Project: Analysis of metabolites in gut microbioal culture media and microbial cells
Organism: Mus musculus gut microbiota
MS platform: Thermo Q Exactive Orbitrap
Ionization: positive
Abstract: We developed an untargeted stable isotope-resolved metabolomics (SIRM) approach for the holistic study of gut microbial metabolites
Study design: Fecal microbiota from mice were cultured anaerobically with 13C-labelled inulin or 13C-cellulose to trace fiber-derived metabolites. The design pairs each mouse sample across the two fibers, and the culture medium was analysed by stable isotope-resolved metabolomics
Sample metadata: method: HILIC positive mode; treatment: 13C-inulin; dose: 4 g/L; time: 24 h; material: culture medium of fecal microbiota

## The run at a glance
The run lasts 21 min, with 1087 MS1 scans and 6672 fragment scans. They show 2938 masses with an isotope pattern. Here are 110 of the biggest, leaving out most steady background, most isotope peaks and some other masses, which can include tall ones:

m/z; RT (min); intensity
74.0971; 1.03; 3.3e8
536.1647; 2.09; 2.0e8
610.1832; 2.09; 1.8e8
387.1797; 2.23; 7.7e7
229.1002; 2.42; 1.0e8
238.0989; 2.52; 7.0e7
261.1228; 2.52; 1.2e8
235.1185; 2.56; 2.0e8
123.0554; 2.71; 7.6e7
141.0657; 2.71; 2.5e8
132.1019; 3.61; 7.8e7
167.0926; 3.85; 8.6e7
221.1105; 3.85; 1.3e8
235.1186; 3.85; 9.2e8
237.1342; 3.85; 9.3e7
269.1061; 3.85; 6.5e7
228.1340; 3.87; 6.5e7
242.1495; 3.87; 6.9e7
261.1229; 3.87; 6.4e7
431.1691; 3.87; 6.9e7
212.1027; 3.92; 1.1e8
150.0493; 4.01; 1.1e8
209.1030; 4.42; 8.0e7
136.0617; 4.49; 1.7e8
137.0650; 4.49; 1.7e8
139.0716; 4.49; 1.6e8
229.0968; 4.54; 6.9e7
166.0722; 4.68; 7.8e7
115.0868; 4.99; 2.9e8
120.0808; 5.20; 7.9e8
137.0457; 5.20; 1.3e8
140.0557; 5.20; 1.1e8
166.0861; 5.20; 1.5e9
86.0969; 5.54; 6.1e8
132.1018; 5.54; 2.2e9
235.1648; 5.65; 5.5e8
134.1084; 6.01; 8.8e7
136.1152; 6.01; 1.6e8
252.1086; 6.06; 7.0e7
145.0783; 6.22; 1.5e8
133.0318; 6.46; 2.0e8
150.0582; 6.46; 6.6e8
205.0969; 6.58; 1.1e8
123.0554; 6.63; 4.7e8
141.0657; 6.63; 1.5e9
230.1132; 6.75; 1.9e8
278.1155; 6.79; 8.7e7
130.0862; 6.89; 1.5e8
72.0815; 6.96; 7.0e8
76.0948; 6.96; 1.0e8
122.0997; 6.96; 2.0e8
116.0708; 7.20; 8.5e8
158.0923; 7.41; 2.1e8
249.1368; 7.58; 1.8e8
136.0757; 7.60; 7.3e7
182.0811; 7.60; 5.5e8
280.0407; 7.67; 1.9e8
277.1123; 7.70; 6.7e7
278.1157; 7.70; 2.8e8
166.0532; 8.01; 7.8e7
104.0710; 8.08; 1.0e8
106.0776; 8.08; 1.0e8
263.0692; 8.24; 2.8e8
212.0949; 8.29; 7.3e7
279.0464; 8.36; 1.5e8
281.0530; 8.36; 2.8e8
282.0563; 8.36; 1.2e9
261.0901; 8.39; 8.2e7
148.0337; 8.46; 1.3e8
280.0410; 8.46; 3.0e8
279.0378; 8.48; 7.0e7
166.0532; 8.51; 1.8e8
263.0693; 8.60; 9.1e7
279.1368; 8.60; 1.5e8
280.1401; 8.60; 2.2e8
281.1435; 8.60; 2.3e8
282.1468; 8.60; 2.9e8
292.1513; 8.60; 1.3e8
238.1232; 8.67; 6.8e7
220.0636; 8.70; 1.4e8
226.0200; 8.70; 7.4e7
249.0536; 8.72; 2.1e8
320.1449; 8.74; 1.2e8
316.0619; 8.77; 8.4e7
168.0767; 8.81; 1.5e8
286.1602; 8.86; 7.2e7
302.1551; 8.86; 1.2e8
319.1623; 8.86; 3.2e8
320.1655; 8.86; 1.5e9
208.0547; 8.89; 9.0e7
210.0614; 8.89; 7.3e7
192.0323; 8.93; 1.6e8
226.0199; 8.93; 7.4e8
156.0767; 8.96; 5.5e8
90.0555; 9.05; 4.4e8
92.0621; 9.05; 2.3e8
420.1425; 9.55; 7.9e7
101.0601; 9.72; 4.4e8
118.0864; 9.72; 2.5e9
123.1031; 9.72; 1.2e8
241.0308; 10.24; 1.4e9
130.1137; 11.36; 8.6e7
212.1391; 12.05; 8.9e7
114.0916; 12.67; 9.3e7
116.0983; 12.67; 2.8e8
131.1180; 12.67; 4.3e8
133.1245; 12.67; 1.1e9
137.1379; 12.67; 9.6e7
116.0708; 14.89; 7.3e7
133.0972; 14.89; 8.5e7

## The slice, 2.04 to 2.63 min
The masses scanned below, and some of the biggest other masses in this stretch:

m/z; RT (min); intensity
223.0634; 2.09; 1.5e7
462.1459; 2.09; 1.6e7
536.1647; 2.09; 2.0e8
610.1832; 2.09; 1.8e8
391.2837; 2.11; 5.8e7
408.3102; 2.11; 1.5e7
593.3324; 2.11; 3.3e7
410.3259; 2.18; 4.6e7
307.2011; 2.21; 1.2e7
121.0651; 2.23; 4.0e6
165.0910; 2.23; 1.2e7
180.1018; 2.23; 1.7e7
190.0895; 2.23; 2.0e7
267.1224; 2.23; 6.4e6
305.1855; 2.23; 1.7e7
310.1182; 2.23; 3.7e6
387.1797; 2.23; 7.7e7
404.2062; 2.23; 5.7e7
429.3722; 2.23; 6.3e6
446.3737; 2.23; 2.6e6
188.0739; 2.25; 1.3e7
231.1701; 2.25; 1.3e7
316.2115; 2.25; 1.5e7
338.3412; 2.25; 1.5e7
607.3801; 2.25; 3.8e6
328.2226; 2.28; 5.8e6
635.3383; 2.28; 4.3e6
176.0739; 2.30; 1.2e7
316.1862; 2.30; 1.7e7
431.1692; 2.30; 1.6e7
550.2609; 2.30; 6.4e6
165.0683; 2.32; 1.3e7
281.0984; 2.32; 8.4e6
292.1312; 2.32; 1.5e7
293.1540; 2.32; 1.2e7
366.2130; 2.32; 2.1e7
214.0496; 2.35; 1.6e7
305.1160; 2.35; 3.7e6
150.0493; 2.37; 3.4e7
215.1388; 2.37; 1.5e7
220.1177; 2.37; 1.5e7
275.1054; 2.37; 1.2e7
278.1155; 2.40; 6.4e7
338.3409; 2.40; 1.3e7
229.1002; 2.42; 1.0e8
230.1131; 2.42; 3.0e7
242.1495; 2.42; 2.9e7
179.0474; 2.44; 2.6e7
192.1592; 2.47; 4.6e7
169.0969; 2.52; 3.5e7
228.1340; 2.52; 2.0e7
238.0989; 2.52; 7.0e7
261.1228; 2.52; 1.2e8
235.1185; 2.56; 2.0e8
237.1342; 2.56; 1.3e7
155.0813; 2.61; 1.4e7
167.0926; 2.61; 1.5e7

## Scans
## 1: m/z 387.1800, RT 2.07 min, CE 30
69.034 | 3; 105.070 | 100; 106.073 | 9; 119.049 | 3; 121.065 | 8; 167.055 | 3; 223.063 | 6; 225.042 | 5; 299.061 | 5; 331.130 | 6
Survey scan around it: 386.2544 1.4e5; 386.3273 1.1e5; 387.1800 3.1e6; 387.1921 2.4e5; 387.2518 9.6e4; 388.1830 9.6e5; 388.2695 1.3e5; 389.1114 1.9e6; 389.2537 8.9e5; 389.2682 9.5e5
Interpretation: Ion C22H27O6+, likely [M+H]+ of C22H26O6; structure open.
Peak formulas, by exact mass: 121.065 C8H9O+; 105.070 C8H9+
Possible structures for C22H26O6 [M+H]+ (probability): Cc1ccc(C2OC3COC(c4ccc(C)cc4)OC3C(C(O)CO)O2)cc1 51%; Cc1ccc(C2OCC(C3OC(c4ccc(C)cc4)OC3C(O)CO)O2)cc1 5%; Cc1ccc(C2OCC(C(O)C(O)C3COC(c4ccc(C)cc4)O3)O2)cc1 4%; not listed 40%

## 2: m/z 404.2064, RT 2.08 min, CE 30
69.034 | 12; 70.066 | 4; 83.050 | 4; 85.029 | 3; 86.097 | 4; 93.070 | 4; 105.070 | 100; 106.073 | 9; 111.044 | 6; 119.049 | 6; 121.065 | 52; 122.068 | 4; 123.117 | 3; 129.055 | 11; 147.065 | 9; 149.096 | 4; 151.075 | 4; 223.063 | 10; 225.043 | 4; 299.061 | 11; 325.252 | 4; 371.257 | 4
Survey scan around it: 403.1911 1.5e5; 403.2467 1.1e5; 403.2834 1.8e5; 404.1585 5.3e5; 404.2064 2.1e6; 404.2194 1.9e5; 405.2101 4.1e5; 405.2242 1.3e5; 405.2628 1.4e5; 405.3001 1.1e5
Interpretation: Comes out with scan 1, and together they fit one molecule, C22H26O6, as [M+H]+ there and [M+NH4]+ here. The ion is then C22H30NO6+.
Peak formulas, by exact mass: 151.075 C9H11O2+; 147.065 C6H11O4+; 129.055 C6H9O3+; 121.065 C8H9O+; 119.049 C8H7O+; 111.044 C6H7O2+; 105.070 C8H9+; 69.034 C4H5O+
Possible structures for C22H26O6 [M+NH4]+ (probability): Cc1ccc(C2OC3COC(c4ccc(C)cc4)OC3C(C(O)CO)O2)cc1 47%; Cc1ccc(C2OCC(C(O)C(O)C3COC(c4ccc(C)cc4)O3)O2)cc1 9%; Cc1ccccc1C1OC2COC(c3ccccc3C)OC2C(C(O)CO)O1 4%; Cc1ccc(C2OCC(C3OC(c4ccc(C)cc4)OC3C(O)CO)O2)cc1 3%; not listed 37%

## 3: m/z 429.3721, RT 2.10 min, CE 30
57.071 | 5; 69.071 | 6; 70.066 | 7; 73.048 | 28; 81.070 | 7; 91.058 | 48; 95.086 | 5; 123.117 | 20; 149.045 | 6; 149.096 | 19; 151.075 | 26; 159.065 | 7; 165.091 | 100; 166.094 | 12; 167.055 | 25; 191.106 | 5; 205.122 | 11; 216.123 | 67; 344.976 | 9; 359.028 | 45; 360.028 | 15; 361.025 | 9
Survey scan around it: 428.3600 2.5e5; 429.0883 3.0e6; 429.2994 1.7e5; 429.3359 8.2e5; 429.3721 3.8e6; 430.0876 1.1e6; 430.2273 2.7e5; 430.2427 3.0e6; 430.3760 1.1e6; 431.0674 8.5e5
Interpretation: Ion C29H49O2+, likely [M+H]+ of C29H48O2; structure open. Much of the strong signal is not assigned to this ion. The spectrum may be mixed.

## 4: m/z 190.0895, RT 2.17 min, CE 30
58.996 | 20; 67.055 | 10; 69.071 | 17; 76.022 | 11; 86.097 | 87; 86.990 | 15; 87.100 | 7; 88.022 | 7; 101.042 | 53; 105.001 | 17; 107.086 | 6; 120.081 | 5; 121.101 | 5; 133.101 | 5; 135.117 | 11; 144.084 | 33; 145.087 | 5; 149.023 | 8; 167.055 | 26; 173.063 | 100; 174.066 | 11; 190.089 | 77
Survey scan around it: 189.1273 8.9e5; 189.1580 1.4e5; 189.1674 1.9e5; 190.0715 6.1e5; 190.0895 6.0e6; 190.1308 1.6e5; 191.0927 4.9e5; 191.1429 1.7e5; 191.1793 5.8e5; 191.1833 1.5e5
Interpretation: [M+H]+ of C8H15NO2S; a weak lead is 2-(2-methylpropyl)-1,3-thiazolidine-4-carboxylic acid, CC(C)CC1NC(C(=O)O)CS1 or something close to it.
Peak formulas, by exact mass: 190.089 C8H16NO2S+ precursor; 173.063 C8H13O2S+ (loss of NH3); 144.084 C7H14NS+ (loss of CH2O2); 120.081 C8H10N+; 107.086 C8H11+; 105.001 C3H5O2S+ (loss of C5H11N); 101.042 C5H9S+ (loss of C3H7NO2); 88.022 C3H6NS+ (loss of C5H10O2); 86.990 C3H3OS+ (loss of C5H13NO); 86.097 C5H12N+ (loss of C3H4O2S); 76.022 C2H6NS+ (loss of C6H10O2); 69.071 C5H9+ (loss of C3H7NO2S); 67.055 C5H7+ (loss of C3H9NO2S); 58.996 C2H3S+ (loss of C6H13NO2)
Possible structures for C8H15NO2S [M+H]+ (probability): 2-(2-methylpropyl)-1,3-thiazolidine-4-carboxylic acid, CC(C)CC1NC(C(=O)O)CS1 38%; 2-butan-2-yl-1,3-thiazolidine-4-carboxylic acid, CCC(C)C1NC(C(=O)O)CS1 5%; not listed 57%

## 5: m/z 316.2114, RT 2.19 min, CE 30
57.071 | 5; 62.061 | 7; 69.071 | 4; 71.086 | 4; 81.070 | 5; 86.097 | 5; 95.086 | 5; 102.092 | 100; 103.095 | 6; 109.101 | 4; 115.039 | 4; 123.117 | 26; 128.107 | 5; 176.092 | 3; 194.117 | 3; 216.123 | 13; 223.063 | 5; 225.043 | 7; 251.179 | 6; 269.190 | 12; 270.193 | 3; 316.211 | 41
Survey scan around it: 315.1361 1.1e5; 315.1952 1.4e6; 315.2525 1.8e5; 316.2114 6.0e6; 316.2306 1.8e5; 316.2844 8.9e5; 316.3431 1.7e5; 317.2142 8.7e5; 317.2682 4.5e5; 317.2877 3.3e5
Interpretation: Ion C16H30NO5+, likely [M+H]+ of C16H29NO5; structure open.
Peak formulas, by exact mass: 316.211 C16H30NO5+ precursor; 216.123 C10H18NO4+ (loss of C6H12O); 128.107 C7H14NO+ (loss of C9H16O4); 123.117 C9H15+ (loss of C7H15NO5); 109.101 C8H13+; 102.092 C5H12NO+; 95.086 C7H11+; 86.097 C5H12N+; 81.070 C6H9+; 71.086 C5H11+; 62.061 C2H8NO+; 57.071 C4H9+
Possible structures for C16H29NO5 [M+H]+ (probability): COC(=O)CCC(=O)OCCN1C(C)(C)CC(O)CC1(C)C 38%; not listed 62%

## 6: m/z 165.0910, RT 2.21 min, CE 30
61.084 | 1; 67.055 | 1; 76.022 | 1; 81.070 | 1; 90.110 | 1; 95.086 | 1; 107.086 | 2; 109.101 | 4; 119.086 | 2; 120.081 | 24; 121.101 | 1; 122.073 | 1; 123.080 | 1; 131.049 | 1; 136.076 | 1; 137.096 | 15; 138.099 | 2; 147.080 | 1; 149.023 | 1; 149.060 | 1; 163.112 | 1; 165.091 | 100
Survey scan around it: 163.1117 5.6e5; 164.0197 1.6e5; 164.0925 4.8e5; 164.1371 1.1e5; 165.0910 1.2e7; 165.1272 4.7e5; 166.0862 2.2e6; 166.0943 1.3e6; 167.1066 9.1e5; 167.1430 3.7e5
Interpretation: Neutral losses: CO to 137.096. By mass alone: 120.081 C8H10N+, 119.086 C9H11+, 109.101 C8H13+, 107.086 C8H11+, 67.055 C5H7+.

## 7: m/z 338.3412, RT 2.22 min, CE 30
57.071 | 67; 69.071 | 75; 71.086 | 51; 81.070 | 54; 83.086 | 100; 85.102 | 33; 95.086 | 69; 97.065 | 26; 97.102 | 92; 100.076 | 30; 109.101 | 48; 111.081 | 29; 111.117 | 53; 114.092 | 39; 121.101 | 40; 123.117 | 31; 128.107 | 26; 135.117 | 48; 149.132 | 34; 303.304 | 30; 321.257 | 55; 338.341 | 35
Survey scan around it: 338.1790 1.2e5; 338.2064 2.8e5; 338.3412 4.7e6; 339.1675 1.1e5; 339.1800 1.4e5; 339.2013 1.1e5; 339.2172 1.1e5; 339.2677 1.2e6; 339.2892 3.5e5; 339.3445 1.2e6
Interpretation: Ion C22H44NO+, likely [M+H]+ of C22H43NO; structure open. Class: Fatty Acyls.
Peak formulas, by exact mass: 338.341 C22H44NO+ precursor; 303.304 C22H39+ (loss of H2O + NH3); 149.132 C11H17+; 135.117 C10H15+; 128.107 C7H14NO+; 123.117 C9H15+; 121.101 C9H13+; 114.092 C6H12NO+; 111.117 C8H15+; 111.081 C7H11O+; 109.101 C8H13+; 100.076 C5H10NO+; 97.102 C7H13+; 97.065 C6H9O+; 95.086 C7H11+; 85.102 C6H13+; 83.086 C6H11+; 81.070 C6H9+; 71.086 C5H11+; 69.071 C5H9+; 57.071 C4H9+

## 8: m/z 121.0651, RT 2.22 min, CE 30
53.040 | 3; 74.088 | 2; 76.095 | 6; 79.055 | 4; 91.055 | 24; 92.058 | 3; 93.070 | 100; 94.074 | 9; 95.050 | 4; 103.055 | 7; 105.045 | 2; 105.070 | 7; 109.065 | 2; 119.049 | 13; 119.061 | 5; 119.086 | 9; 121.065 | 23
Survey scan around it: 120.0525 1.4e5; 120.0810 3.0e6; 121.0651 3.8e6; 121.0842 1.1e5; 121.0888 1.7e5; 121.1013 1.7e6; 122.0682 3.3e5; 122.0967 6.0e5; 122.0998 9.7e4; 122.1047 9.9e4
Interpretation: The ion is C8H9O+. A better scan would help confirm this.
Peak formulas, by exact mass: 121.065 C8H9O+ precursor; 103.055 C8H7+ (loss of H2O); 95.050 C6H7O+ (loss of C2H2); 93.070 C7H9+ (loss of CO); 91.055 C7H7+ (loss of CH2O)

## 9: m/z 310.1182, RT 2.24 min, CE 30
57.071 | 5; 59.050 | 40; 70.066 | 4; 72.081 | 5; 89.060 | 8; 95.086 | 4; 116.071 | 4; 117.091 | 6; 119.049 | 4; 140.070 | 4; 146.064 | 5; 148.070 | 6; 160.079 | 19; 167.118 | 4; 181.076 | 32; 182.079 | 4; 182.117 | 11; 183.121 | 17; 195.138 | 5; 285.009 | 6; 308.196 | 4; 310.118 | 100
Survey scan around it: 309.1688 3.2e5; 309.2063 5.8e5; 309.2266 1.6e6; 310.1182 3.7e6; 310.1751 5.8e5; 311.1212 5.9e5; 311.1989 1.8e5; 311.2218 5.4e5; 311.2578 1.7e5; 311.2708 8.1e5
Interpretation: Neutral losses: C5H7NO3 to 181.076. By mass alone: 116.071 C5H10NO2+, 95.086 C7H11+, 89.060 C4H9O2+, 72.081 C4H10N+, 70.066 C4H8N+, 59.050 C3H7O+, 57.071 C4H9+.

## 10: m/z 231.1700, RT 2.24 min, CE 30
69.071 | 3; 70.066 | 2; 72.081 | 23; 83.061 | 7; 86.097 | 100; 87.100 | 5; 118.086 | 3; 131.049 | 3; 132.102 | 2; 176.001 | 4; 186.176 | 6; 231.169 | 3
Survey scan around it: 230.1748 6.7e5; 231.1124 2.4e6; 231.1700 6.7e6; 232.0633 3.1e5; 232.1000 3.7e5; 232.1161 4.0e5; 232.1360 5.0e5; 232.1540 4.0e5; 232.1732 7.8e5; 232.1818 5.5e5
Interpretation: [M+H]+ of C11H22N2O3; a weak lead is H-Ile-Val-OH, CCC(C)C(N)C(=O)NC(C(=O)O)C(C)C or something close to it.
Peak formulas, by exact mass: 231.169 C11H23N2O3+ precursor; 86.097 C5H12N+ (loss of C6H11NO3); 83.061 C4H7N2+ (loss of C7H16O3); 72.081 C4H10N+ (loss of C7H13NO3)
Possible structures for C11H22N2O3 [M+H]+ (probability): H-Ile-Val-OH, CCC(C)C(N)C(=O)NC(C(=O)O)C(C)C 25%; Leucylvaline, CC(C)CC(N)C(=O)NC(C(=O)O)C(C)C 6%; not listed 69%

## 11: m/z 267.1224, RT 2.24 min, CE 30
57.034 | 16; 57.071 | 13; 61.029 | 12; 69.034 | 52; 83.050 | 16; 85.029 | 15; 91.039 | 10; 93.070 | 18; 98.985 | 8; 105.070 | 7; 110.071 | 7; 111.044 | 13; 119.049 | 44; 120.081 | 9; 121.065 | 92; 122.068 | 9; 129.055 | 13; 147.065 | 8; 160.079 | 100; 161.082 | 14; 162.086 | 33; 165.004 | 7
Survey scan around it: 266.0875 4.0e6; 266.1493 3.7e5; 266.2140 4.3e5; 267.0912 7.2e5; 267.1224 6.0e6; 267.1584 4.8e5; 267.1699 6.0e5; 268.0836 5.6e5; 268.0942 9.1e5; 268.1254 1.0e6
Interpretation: Ion C14H19O5+, likely [M+H]+ of C14H18O5; structure open.
Peak formulas, by exact mass: 147.065 C6H11O4+ (loss of C8H8O); 129.055 C6H9O3+ (loss of C8H10O2); 121.065 C8H9O+ (loss of C6H10O4); 119.049 C8H7O+ (loss of C6H12O4); 111.044 C6H7O2+ (loss of C8H12O3); 105.070 C8H9+ (loss of C6H10O5); 93.070 C7H9+ (loss of C7H10O5); 91.039 C3H7O3+ (loss of C11H12O2); 85.029 C4H5O2+ (loss of C10H14O3); 83.050 C5H7O+ (loss of C9H12O4); 69.034 C4H5O+ (loss of C10H14O4); 61.029 C2H5O2+; 57.071 C4H9+; 57.034 C3H5O+

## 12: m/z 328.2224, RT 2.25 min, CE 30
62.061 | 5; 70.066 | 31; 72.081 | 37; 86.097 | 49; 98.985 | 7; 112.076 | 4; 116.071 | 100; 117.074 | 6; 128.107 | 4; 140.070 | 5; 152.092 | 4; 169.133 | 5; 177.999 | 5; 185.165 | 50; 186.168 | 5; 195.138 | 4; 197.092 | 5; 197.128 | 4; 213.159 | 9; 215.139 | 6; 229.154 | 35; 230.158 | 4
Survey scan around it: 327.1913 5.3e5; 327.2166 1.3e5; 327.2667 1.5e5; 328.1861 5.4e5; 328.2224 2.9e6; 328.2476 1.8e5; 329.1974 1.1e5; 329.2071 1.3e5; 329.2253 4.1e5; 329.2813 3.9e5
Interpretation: Ion C16H30N3O4+, likely [M+H]+ of C16H29N3O4; structure open.
Peak formulas, by exact mass: 229.154 C11H21N2O3+ (loss of C5H9NO); 215.139 C10H19N2O3+ (loss of C6H11NO); 213.159 C11H21N2O2+ (loss of C5H9NO2); 197.092 C9H13N2O3+ (loss of C7H17NO); 195.138 C12H19O2+ (loss of C4H11N3O2); 185.165 C10H21N2O+ (loss of C6H9NO3); 169.133 C9H17N2O+ (loss of C7H13NO3); 140.070 C7H10NO2+ (loss of C9H20N2O2); 128.107 C7H14NO+; 116.071 C5H10NO2+; 86.097 C5H12N+; 72.081 C4H10N+; 70.066 C4H8N+; 62.061 C2H8NO+
Possible structures for C16H29N3O4 [M+H]+ (probability): Ile-Val-Pro, CCC(C)C(N)C(=O)NC(C(=O)N1CCCC1C(=O)O)C(C)C 10%; Val-Ile-Pro, CCC(C)C(NC(=O)C(N)C(C)C)C(=O)N1CCCC1C(=O)O 8%; Leu-Val-Pro, CC(C)CC(N)C(=O)NC(C(=O)N1CCCC1C(=O)O)C(C)C 6%; Val-Leu-Pro, CC(C)CC(NC(=O)C(N)C(C)C)C(=O)N1CCCC1C(=O)O 4%; not listed 72%

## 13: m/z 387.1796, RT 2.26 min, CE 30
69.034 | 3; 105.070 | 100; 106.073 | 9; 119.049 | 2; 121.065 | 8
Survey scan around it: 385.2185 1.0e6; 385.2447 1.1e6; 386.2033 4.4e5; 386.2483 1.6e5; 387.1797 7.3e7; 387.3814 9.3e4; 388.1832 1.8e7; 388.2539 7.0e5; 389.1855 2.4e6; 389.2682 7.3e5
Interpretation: Tentatively Cc1ccc(C2OC3COC(c4ccc(C)cc4)OC3C(C(O)CO)O2)cc1 (C22H26O6, [M+H]+).
Peak formulas, by exact mass: 121.065 C8H9O+; 105.070 C8H9+
Possible structures for C22H26O6 [M+H]+ (probability): Cc1ccc(C2OC3COC(c4ccc(C)cc4)OC3C(C(O)CO)O2)cc1 51%; Cc1ccc(C2OCC(C3OC(c4ccc(C)cc4)OC3C(O)CO)O2)cc1 5%; Cc1ccc(C2OCC(C(O)C(O)C3COC(c4ccc(C)cc4)O3)O2)cc1 4%; not listed 40%

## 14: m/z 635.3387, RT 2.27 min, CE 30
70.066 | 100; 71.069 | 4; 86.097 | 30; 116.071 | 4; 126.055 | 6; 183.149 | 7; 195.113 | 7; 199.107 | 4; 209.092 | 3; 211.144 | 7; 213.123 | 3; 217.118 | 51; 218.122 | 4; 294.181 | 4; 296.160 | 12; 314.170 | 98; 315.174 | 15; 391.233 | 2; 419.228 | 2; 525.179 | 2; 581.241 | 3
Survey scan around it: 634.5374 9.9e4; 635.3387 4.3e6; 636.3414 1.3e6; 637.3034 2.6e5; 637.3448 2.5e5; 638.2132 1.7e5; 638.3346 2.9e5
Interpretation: Ion formula probably C30H47N6O9+.
Peak formulas, by exact mass: 217.118 C9H17N2O4+; 211.144 C11H19N2O2+; 195.113 C10H15N2O2+; 183.149 C10H19N2O+; 126.055 C6H8NO2+; 116.071 C5H10NO2+; 86.097 C5H12N+; 70.066 C4H8N+

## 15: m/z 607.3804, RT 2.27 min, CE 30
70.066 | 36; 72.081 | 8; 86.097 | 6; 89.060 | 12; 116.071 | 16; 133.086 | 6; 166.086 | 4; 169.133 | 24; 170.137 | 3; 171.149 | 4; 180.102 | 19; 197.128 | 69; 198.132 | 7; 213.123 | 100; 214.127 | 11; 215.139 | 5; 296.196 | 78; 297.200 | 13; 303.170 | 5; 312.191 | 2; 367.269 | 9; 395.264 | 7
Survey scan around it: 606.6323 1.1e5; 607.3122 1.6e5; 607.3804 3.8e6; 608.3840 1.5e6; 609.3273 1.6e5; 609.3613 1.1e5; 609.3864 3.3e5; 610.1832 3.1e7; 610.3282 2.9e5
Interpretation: [M+H]+ of C30H50N6O7; a weak lead is CC(C)C(NC(=O)C1CCCN1)C(=O)NC(C(=O)NC(C(=O)N1CCCC1C(=O)N1CCCC1C(=O)O)C(C)C)C(C)C or something close to it.
Peak formulas, by exact mass: 395.264 C20H35N4O4+; 296.196 C15H26N3O3+; 215.139 C10H19N2O3+; 213.123 C10H17N2O3+; 197.128 C10H17N2O2+; 180.102 C10H14NO2+; 169.133 C9H17N2O+; 166.086 C9H12NO2+; 116.071 C5H10NO2+; 86.097 C5H12N+; 72.081 C4H10N+; 70.066 C4H8N+

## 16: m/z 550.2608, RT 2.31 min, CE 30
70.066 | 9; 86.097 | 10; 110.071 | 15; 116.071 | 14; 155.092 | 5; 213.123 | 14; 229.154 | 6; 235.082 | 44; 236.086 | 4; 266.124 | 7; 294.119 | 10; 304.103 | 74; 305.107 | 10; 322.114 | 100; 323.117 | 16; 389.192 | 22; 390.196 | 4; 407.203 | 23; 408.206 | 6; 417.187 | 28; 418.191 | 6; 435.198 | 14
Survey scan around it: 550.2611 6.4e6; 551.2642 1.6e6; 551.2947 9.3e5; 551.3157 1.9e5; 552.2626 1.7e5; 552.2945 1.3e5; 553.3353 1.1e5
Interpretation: By mass alone: 116.071 C5H10NO2+, 110.071 C5H8N3+, 86.097 C5H12N+, 70.066 C4H8N+.

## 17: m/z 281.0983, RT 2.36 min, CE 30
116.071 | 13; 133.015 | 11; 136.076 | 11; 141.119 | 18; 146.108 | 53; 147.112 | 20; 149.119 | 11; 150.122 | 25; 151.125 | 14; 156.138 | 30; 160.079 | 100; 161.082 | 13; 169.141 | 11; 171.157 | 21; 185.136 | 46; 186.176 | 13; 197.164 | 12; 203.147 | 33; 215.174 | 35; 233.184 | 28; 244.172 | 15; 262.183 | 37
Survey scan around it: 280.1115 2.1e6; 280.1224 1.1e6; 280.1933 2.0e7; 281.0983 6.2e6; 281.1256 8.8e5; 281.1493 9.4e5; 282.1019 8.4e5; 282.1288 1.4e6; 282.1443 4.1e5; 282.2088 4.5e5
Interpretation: By mass alone: 116.071 C5H10NO2+.

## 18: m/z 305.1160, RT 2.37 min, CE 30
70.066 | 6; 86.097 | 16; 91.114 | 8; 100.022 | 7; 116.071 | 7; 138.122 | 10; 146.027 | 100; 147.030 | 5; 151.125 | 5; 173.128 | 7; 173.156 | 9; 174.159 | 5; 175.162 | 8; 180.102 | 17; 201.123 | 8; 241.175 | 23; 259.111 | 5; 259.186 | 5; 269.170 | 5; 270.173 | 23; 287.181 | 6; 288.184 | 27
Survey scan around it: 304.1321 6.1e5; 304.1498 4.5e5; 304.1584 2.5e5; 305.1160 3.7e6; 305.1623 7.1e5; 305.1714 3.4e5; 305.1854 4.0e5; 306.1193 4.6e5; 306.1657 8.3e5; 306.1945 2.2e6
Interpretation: By mass alone: 116.071 C5H10NO2+, 86.097 C5H12N+, 70.066 C4H8N+.

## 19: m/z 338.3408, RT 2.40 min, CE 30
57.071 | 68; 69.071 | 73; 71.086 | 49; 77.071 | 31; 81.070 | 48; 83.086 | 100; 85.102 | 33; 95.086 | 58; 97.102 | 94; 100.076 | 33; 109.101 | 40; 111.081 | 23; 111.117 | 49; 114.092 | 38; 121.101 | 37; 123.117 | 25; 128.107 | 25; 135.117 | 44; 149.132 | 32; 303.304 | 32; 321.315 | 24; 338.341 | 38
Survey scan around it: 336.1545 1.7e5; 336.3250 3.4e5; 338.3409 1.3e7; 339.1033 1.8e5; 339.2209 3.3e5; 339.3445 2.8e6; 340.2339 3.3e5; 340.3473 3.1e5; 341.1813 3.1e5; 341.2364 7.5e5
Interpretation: FA 22:1 amide, C22H43NO, [M+H]+ (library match).
Peak formulas, by exact mass: 338.341 C22H44NO+ precursor; 321.315 C22H41O+ (loss of NH3); 303.304 C22H39+ (loss of H2O + NH3); 149.132 C11H17+; 135.117 C10H15+; 128.107 C7H14NO+; 123.117 C9H15+; 121.101 C9H13+; 114.092 C6H12NO+; 111.117 C8H15+; 111.081 C7H11O+; 109.101 C8H13+; 100.076 C5H10NO+; 97.102 C7H13+; 95.086 C7H11+; 85.102 C6H13+; 83.086 C6H11+; 81.070 C6H9+; 71.086 C5H11+; 69.071 C5H9+; 57.071 C4H9+

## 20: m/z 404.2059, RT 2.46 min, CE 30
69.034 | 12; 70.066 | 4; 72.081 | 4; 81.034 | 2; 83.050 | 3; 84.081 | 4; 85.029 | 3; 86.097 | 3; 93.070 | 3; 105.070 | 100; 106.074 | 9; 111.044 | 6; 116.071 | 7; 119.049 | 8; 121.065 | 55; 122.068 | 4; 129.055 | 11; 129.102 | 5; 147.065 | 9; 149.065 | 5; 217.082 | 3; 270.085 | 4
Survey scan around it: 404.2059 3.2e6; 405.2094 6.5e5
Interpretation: This mass peaks at the same time as that of scan 13, and the two masses fit one molecule, C22H26O6, as [M+H]+ there and [M+NH4]+ here. That would make the ion C22H30NO6+.
Peak formulas, by exact mass: 147.065 C6H11O4+; 129.055 C6H9O3+; 121.065 C8H9O+; 119.049 C8H7O+; 111.044 C6H7O2+; 105.070 C8H9+; 69.034 C4H5O+
Possible structures for C22H26O6 [M+NH4]+ (probability): Cc1ccc(C2OC3COC(c4ccc(C)cc4)OC3C(C(O)CO)O2)cc1 47%; Cc1ccc(C2OCC(C(O)C(O)C3COC(c4ccc(C)cc4)O3)O2)cc1 9%; Cc1ccccc1C1OC2COC(c3ccccc3C)OC2C(C(O)CO)O1 4%; Cc1ccc(C2OCC(C3OC(c4ccc(C)cc4)OC3C(O)CO)O2)cc1 3%; not listed 37%

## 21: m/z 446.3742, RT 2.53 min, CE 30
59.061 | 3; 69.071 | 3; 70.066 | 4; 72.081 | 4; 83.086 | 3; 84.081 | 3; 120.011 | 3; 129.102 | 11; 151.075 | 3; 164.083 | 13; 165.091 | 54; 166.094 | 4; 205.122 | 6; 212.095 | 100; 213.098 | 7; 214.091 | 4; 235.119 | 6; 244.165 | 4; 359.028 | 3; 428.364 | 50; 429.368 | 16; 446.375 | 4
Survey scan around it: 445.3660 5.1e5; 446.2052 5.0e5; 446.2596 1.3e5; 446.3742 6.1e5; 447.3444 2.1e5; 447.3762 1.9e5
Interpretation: Neutral losses: H2O to 428.364. Tentative formulas, best first: C27H48N3O2+ 0.89. If right, neutral C27H47N3O2, [M+H]+. Assuming C27H48N3O2+: assigned ions: 428.364 C27H46N3O+, 205.122 C13H17O2+, 165.091 C10H13O2+, 164.083 C8H10N3O+, 129.102 C6H13N2O+. The spectrum may be mixed.

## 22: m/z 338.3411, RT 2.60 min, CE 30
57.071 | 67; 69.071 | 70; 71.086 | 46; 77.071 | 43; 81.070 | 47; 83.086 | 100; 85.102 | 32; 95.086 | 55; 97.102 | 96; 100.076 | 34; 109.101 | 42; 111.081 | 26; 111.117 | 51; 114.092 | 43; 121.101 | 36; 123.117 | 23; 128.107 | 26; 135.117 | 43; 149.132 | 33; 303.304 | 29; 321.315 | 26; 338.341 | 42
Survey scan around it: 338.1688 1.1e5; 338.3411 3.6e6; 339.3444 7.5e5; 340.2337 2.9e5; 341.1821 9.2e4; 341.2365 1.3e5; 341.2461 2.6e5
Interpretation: FA 22:1 amide, C22H43NO, [M+H]+ (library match).
Peak formulas, by exact mass: 338.341 C22H44NO+ precursor; 321.315 C22H41O+ (loss of NH3); 303.304 C22H39+ (loss of H2O + NH3); 149.132 C11H17+; 135.117 C10H15+; 128.107 C7H14NO+; 123.117 C9H15+; 121.101 C9H13+; 114.092 C6H12NO+; 111.117 C8H15+; 111.081 C7H11O+; 109.101 C8H13+; 100.076 C5H10NO+; 97.102 C7H13+; 95.086 C7H11+; 85.102 C6H13+; 83.086 C6H11+; 81.070 C6H9+; 71.086 C5H11+; 69.071 C5H9+; 57.071 C4H9+

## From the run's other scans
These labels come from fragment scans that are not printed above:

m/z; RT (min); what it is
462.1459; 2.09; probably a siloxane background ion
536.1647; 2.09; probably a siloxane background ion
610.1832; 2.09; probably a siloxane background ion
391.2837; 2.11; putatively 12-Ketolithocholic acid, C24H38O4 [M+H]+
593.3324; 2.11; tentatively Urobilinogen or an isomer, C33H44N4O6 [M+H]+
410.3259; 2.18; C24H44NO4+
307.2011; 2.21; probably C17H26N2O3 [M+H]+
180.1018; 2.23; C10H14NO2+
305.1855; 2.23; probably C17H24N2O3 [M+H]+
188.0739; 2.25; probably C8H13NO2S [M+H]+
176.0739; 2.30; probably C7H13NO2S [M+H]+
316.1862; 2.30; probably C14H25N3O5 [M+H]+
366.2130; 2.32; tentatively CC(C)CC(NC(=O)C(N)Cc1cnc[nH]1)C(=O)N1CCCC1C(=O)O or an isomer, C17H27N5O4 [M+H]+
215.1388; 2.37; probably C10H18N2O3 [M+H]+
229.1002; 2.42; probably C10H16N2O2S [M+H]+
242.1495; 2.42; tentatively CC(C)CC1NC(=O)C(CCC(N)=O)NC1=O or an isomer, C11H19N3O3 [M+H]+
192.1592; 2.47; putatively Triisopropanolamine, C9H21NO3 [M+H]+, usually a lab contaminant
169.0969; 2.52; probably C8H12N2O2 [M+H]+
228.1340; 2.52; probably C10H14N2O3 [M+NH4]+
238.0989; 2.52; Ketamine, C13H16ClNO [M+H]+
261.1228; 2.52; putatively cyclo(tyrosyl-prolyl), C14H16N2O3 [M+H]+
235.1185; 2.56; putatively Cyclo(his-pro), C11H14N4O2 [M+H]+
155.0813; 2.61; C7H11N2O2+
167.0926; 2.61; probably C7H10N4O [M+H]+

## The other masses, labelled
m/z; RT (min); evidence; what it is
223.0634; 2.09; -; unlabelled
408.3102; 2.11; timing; probably [M+NH4]+ of the molecule that gives 391.2837 (putatively 12-Ketolithocholic acid)
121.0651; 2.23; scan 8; probably C8H9O+
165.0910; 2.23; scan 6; unlabelled
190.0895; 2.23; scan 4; tentatively 2-(2-methylpropyl)-1,3-thiazolidine-4-carboxylic acid or an isomer, C8H15NO2S [M+H]+
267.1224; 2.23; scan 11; probably C14H18O5 [M+H]+
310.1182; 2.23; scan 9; unlabelled
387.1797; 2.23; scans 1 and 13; tentatively Cc1ccc(C2OC3COC(c4ccc(C)cc4)OC3C(C(O)CO)O2)cc1, C22H26O6 [M+H]+
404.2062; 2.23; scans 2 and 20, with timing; probably [M+NH4]+ of the molecule that gives 387.1797 (C22H26O6)
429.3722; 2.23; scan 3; probably C29H48O2 [M+H]+ (the spectrum may be mixed)
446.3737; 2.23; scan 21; unlabelled
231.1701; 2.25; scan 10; tentatively H-Ile-Val-OH or an isomer, C11H22N2O3 [M+H]+
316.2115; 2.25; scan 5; probably C16H29NO5 [M+H]+
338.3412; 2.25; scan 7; probably C22H43NO [M+H]+
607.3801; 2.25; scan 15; tentatively CC(C)C(NC(=O)C1CCCN1)C(=O)NC(C(=O)NC(C(=O)N1CCCC1C(=O)N1CCCC1C(=O)O)C(C)C)C(C)C or an isomer, C30H50N6O7 [M+H]+
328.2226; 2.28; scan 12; probably C16H29N3O4 [M+H]+
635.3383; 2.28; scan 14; tentatively C30H47N6O9+
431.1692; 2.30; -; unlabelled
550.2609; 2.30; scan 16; unlabelled
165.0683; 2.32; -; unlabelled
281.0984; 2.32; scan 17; unlabelled
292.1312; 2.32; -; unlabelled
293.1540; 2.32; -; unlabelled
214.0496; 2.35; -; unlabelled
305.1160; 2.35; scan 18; unlabelled
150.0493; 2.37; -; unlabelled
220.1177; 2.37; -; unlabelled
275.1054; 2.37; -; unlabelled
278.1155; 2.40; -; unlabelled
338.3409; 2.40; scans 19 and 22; putatively FA 22:1 amide, C22H43NO [M+H]+, usually a lab contaminant
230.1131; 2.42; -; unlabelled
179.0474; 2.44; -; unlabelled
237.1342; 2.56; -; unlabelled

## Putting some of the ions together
- At 2.11 min, 2 masses probably come from one molecule, putatively 12-Ketolithocholic acid (C24H38O4): 391.2837 [M+H]+ and 408.3102 [M+NH4]+.
- At 2.23 min, 2 masses probably come from one molecule, tentatively Cc1ccc(C2OC3COC(c4ccc(C)cc4)OC3C(C(O)CO)O2)cc1 (C22H26O6): 387.1797 [M+H]+ and 404.2062 [M+NH4]+.